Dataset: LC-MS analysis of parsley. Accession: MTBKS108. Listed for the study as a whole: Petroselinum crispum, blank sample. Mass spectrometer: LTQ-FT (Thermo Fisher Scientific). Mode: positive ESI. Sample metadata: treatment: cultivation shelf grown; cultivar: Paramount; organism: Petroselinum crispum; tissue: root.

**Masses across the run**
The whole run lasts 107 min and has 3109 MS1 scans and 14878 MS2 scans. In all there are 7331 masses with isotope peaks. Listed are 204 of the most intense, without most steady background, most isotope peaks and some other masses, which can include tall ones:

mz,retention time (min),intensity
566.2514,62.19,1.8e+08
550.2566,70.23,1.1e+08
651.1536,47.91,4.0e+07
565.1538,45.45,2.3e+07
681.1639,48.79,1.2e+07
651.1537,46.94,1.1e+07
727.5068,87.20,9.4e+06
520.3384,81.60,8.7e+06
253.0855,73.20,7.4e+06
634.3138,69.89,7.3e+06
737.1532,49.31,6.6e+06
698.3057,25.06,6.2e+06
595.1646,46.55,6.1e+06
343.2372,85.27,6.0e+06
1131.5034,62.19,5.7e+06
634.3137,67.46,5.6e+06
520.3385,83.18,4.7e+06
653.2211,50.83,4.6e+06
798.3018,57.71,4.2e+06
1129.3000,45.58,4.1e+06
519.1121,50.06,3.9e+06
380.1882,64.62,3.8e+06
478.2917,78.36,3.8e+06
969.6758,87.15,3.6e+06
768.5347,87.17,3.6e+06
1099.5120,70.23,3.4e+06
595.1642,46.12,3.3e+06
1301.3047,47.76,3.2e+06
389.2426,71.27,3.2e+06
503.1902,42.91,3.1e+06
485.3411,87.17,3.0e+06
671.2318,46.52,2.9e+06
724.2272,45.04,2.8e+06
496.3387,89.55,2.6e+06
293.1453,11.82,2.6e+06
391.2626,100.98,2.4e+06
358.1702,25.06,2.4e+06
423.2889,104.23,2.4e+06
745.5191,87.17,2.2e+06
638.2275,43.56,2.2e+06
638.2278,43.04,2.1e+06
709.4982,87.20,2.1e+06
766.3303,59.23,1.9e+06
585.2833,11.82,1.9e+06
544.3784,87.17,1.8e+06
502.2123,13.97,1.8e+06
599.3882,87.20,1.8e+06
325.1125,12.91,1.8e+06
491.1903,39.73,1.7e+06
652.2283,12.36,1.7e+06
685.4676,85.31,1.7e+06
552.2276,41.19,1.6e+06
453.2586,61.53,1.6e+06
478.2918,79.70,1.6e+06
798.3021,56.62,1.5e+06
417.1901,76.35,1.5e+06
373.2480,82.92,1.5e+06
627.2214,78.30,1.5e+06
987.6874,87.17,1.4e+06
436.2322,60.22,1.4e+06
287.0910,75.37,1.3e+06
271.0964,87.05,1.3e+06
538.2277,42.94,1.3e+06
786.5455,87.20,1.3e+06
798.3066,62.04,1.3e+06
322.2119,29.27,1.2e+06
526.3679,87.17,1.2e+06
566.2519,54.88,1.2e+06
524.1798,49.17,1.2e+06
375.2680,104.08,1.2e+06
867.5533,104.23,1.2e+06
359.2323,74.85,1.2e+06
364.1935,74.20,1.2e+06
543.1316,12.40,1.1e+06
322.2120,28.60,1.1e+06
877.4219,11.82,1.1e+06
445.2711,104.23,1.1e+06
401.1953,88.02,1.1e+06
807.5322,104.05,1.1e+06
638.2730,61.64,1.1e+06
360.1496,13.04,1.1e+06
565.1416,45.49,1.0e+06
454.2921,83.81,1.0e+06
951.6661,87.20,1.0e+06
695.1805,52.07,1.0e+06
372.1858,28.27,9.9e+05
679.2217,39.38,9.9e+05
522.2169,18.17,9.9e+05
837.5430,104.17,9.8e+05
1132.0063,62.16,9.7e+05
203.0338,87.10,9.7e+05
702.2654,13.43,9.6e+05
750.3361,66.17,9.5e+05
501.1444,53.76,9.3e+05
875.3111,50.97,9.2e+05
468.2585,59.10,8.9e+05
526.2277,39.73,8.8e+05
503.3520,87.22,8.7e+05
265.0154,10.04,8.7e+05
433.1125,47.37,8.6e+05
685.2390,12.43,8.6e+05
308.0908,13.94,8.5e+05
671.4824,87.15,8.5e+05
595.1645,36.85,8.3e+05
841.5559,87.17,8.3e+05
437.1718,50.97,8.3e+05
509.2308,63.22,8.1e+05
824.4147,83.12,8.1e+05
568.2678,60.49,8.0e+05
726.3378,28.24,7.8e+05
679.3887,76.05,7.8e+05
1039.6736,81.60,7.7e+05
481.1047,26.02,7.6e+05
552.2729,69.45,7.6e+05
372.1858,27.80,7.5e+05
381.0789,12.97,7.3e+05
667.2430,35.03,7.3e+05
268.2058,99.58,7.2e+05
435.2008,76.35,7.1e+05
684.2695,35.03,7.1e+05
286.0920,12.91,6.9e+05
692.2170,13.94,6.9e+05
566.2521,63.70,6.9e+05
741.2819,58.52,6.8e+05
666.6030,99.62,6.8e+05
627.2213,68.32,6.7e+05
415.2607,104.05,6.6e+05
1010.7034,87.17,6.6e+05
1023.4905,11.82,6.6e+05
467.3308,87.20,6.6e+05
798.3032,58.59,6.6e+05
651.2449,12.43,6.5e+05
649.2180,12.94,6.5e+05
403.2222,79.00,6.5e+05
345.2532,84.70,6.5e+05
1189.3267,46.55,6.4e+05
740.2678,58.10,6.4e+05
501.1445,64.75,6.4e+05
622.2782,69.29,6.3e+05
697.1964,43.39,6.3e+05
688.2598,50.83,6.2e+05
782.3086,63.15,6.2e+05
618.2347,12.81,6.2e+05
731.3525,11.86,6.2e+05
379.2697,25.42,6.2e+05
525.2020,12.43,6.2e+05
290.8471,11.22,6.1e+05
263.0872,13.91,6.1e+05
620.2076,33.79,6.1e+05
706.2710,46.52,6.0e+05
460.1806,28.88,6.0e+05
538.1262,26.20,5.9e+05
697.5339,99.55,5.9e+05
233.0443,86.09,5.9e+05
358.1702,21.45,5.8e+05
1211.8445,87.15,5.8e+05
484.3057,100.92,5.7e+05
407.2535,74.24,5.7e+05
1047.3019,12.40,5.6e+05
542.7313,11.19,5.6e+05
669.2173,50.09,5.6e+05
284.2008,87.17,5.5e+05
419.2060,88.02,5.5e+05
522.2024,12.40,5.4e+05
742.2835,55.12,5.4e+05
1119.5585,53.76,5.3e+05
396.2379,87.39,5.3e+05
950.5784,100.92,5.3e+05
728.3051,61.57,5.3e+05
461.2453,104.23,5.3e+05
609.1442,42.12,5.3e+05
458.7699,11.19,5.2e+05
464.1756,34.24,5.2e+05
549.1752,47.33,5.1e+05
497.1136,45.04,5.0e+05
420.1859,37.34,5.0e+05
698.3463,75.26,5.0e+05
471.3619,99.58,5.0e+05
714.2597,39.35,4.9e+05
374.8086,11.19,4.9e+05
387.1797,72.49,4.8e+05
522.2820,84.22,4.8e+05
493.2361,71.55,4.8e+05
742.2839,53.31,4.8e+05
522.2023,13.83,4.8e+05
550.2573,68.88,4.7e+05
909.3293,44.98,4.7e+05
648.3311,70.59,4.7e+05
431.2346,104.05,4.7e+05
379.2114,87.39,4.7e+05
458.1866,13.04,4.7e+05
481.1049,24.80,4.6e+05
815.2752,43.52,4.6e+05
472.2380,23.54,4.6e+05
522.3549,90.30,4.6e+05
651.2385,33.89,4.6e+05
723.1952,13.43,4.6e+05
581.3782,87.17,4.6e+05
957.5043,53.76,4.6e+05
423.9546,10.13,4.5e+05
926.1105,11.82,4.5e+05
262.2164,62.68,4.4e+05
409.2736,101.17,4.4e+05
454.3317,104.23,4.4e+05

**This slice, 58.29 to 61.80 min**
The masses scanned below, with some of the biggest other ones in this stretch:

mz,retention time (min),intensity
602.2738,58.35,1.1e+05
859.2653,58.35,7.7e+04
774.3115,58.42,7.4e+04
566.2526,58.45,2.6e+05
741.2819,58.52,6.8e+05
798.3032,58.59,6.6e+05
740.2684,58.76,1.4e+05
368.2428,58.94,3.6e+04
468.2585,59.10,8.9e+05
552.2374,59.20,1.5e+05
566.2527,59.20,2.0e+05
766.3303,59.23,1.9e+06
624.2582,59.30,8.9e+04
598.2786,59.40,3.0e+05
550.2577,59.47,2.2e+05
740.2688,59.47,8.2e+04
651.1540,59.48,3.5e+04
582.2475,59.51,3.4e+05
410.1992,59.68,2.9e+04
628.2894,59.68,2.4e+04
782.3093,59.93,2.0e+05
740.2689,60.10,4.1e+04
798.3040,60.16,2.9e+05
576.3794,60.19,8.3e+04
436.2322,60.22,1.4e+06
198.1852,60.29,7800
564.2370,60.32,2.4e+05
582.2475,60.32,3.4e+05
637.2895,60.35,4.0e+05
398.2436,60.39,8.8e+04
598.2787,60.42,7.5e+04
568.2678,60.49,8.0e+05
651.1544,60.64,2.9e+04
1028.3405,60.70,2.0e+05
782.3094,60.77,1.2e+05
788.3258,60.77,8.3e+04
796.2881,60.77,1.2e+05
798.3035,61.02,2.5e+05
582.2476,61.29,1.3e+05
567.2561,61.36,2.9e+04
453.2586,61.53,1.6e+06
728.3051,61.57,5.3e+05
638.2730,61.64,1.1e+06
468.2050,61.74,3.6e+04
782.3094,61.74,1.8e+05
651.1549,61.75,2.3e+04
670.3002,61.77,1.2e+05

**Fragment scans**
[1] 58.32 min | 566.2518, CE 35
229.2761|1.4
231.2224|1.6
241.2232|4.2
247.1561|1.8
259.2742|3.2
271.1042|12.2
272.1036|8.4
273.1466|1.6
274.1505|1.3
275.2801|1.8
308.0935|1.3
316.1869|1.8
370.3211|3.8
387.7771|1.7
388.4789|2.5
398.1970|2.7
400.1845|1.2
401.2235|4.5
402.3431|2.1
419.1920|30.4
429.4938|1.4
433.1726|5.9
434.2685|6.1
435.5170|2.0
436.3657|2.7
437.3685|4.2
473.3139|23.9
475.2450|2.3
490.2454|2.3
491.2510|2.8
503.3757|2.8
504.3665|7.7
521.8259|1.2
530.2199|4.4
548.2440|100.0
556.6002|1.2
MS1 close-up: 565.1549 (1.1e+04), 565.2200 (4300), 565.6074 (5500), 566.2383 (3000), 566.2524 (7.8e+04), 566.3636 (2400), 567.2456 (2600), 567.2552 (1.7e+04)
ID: Ranked ion formulas (unconfirmed): C27H40N3O8S+, score 0.09.

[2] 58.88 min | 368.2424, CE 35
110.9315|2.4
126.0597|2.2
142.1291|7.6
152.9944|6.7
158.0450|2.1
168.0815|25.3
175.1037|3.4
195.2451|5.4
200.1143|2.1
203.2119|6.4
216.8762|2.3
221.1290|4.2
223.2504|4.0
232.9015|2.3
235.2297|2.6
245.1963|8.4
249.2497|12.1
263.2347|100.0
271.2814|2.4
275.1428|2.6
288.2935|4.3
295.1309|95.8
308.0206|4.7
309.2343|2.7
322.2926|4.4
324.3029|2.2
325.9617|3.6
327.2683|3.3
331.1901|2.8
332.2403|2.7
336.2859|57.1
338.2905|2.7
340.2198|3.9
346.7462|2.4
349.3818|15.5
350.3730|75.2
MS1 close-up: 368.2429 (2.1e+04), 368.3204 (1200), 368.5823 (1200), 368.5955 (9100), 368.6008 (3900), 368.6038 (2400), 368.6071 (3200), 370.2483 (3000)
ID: Ion formula probably C20H34NO5+. A better scan would help confirm this. Some main peaks are unassigned, so the spectrum may be mixed. The spectrum may be mixed.

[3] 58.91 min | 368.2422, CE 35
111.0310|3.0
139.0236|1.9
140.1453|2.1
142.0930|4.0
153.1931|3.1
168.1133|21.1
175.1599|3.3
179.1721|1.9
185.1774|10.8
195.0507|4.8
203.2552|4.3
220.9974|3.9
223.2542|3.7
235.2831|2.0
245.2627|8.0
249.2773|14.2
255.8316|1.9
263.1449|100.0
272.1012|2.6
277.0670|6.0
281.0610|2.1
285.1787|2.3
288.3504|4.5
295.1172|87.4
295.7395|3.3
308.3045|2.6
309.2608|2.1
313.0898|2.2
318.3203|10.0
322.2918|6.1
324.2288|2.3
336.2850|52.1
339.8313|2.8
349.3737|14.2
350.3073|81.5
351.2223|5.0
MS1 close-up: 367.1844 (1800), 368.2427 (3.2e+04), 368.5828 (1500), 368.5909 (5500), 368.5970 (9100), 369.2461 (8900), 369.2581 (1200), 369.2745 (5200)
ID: Ion formula probably C20H34NO5+. A better scan would help confirm this. Some main peaks are unassigned, so the spectrum may be mixed.

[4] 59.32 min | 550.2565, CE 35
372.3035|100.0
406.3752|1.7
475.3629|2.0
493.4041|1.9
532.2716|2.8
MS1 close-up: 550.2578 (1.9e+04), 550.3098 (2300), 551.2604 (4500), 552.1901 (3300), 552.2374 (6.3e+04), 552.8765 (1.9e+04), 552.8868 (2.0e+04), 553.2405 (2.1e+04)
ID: Ranked ion formulas (unconfirmed): C28H41NO8P+, score 0.12.

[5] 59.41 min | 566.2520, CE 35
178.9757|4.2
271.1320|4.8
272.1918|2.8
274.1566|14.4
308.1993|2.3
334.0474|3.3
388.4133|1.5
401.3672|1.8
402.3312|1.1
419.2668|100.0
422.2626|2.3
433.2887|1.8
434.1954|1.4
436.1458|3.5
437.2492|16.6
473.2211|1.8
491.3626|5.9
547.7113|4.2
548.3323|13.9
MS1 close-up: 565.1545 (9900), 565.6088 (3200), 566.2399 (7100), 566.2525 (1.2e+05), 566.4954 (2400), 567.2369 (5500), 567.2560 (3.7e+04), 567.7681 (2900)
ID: Ranked ion formulas (unconfirmed): C27H40N3O8S+, score 0.11.

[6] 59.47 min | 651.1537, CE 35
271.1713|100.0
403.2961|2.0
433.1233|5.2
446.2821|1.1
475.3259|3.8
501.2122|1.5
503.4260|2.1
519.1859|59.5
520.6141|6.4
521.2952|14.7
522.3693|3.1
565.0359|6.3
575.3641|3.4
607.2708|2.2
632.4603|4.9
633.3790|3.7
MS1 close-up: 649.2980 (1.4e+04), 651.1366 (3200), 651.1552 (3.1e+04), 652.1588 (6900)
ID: Ion formula C29H31O17+; adduct and structure open. A better scan would help confirm this.

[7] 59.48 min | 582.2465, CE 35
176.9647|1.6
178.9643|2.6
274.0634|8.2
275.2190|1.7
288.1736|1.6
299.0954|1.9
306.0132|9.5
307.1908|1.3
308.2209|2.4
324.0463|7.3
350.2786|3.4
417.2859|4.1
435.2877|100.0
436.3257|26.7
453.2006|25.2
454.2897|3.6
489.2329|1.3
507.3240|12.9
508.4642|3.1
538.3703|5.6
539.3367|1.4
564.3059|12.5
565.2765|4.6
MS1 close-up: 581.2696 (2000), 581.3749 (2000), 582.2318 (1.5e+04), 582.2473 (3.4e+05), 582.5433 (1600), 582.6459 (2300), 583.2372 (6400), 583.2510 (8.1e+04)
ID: Ranked ion formulas (unconfirmed): C23H46NNaO10PS+, score 0.11.

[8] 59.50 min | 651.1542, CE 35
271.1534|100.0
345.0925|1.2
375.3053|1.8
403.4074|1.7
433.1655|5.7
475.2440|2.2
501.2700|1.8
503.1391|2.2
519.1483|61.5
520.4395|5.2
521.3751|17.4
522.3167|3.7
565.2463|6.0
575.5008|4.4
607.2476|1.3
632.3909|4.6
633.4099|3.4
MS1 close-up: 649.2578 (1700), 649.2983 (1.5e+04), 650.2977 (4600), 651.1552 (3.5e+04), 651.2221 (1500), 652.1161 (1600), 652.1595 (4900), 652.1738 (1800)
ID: Ion formula C29H31O17+; adduct and structure open. A better scan would help confirm this. (p = 0.98).
Assigned peaks: 519.1483 = C25H27O12+ (loss of C4H4O5) | 433.1655 = C26H25O6+ | 271.1534 = C14H23O5+

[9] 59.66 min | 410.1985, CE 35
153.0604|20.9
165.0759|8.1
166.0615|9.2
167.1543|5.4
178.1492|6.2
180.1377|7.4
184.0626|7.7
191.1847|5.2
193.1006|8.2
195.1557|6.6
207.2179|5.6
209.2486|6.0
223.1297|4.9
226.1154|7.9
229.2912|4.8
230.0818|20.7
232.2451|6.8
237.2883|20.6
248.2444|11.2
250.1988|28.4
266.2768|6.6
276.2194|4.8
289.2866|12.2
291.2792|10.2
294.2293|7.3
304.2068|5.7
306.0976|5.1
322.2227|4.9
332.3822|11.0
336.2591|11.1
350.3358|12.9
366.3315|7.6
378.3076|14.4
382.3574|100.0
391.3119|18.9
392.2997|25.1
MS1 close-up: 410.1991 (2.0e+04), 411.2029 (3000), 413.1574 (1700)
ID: By mass alone: 167.1543 C10H19N2+, 165.0759 C6H13O5+.

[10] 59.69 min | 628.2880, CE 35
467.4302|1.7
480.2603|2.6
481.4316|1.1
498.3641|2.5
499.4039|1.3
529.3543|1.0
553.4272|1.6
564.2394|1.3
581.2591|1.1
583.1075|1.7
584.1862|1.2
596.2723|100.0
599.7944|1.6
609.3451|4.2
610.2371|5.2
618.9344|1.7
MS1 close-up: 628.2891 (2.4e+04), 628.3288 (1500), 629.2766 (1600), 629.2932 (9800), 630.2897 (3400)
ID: Ranked ion formulas (unconfirmed): C30H47NO11P+, score 0.18.

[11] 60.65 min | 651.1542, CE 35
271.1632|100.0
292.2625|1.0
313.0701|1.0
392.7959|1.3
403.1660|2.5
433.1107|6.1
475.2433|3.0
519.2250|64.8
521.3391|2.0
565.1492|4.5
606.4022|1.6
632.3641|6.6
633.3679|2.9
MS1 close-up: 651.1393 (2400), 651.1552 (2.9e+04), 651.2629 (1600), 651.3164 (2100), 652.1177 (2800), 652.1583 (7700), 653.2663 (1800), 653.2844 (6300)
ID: Ion formula C29H31O17+; adduct and structure open. A better scan would help confirm this. Some main peaks are unassigned, so the spectrum may be mixed.

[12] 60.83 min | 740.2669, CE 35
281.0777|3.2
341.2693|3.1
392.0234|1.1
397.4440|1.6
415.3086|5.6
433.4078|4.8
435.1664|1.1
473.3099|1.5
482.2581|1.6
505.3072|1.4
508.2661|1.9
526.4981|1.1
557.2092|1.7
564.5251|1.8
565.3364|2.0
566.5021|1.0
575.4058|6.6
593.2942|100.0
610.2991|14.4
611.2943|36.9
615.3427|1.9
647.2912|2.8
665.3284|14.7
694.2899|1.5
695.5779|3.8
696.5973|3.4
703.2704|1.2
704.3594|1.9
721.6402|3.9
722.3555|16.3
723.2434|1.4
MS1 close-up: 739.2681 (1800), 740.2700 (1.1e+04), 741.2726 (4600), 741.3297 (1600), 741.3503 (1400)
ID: Ranked ion formulas (unconfirmed): C37H46N3O9S2+, score 0.18.

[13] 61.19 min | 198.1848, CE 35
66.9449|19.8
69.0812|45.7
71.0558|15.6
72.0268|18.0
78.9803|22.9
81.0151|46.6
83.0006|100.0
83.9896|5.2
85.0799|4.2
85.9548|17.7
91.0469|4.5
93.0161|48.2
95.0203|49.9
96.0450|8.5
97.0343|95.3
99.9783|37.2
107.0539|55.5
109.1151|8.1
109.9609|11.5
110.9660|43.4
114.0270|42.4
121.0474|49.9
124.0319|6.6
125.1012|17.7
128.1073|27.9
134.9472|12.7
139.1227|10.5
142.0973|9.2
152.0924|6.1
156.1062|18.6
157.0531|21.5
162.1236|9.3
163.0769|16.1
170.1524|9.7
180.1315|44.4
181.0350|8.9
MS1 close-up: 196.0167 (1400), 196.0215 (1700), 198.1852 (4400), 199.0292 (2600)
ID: By mass alone: 139.1227 C8H15N2+, 128.1073 C7H14NO+.

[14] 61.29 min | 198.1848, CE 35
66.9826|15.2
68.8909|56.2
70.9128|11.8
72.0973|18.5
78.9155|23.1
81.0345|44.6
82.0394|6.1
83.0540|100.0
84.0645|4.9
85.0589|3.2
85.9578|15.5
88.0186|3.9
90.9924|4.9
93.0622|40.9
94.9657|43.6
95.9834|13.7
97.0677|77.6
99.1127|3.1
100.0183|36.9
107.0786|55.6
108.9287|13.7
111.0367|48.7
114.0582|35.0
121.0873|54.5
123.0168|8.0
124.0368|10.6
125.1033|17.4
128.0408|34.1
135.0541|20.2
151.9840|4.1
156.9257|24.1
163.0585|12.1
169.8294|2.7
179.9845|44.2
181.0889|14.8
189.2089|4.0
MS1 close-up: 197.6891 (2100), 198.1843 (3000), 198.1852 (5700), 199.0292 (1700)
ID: Ion formula probably C12H24NO+. Some main peaks are unassigned, so the spectrum may be mixed.

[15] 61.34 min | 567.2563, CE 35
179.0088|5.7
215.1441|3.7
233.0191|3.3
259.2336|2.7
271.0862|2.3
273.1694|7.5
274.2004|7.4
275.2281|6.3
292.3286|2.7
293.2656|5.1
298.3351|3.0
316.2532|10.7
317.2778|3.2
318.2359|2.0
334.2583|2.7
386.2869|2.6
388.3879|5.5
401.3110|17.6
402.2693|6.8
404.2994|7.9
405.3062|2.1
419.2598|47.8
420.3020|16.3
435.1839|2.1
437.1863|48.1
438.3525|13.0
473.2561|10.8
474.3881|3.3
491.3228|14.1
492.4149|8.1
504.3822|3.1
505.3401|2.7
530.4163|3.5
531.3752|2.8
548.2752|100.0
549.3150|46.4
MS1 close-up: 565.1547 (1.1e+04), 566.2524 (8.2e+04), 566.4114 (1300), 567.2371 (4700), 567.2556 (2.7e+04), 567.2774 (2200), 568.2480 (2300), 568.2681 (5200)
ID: Ion formula probably C30H40NaO9+. Some main peaks are unassigned, so the spectrum may be mixed.

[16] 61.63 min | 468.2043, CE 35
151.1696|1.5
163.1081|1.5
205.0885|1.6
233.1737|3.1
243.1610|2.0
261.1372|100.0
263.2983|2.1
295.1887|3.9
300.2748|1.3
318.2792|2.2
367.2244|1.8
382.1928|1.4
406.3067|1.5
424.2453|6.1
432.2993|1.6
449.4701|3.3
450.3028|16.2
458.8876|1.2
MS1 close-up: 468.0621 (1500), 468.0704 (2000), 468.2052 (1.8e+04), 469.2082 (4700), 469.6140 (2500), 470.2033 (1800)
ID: Ranked ion formulas (unconfirmed): C26H31ClN3O3+, score 0.17.

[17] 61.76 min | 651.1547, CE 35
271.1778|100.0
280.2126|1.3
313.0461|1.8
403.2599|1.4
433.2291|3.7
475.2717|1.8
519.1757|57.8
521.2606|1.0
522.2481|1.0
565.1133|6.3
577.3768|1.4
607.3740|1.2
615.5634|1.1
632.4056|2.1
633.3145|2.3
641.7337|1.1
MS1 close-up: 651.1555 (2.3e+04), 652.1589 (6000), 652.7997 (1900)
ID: Ion formula C29H31O17+; adduct and structure open. A better scan would help confirm this. Some main peaks are unassigned, so the spectrum may be mixed.

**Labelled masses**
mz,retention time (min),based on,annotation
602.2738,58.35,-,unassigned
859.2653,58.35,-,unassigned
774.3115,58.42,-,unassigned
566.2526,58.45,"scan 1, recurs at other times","unassigned (perhaps background, or a peak's tail)"
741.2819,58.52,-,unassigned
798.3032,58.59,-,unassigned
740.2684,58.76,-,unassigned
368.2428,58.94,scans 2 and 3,tentatively C20H34NO5+ (the spectrum may be mixed)
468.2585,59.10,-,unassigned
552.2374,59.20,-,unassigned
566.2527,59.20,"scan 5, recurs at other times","unassigned (perhaps background, or a peak's tail)"
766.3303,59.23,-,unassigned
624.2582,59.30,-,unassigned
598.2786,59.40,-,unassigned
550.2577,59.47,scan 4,unassigned
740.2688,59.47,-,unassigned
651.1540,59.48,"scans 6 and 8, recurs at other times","probably C29H31O17+ (perhaps background, or a peak's tail)"
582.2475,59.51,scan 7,unassigned
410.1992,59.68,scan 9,unassigned
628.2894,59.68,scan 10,unassigned
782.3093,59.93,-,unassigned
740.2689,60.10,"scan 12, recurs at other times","unassigned (perhaps background, or a peak's tail)"
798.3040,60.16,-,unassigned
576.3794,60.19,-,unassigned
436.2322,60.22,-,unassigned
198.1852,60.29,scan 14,tentatively C12H24NO+ (the spectrum may be mixed)
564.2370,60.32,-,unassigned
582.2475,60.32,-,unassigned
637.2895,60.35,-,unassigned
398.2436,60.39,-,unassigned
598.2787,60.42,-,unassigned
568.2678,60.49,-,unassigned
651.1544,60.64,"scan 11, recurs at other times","probably C29H31O17+ (the spectrum may be mixed) (perhaps background, or a peak's tail)"
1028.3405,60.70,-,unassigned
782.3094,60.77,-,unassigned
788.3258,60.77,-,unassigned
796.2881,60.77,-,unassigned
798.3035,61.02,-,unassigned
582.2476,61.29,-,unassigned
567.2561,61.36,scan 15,tentatively C30H40NaO9+ (the spectrum may be mixed)
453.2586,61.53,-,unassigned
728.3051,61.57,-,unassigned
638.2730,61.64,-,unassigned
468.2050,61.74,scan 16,unassigned
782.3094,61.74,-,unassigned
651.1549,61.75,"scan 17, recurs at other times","probably C29H31O17+ (the spectrum may be mixed) (perhaps background, or a peak's tail)"
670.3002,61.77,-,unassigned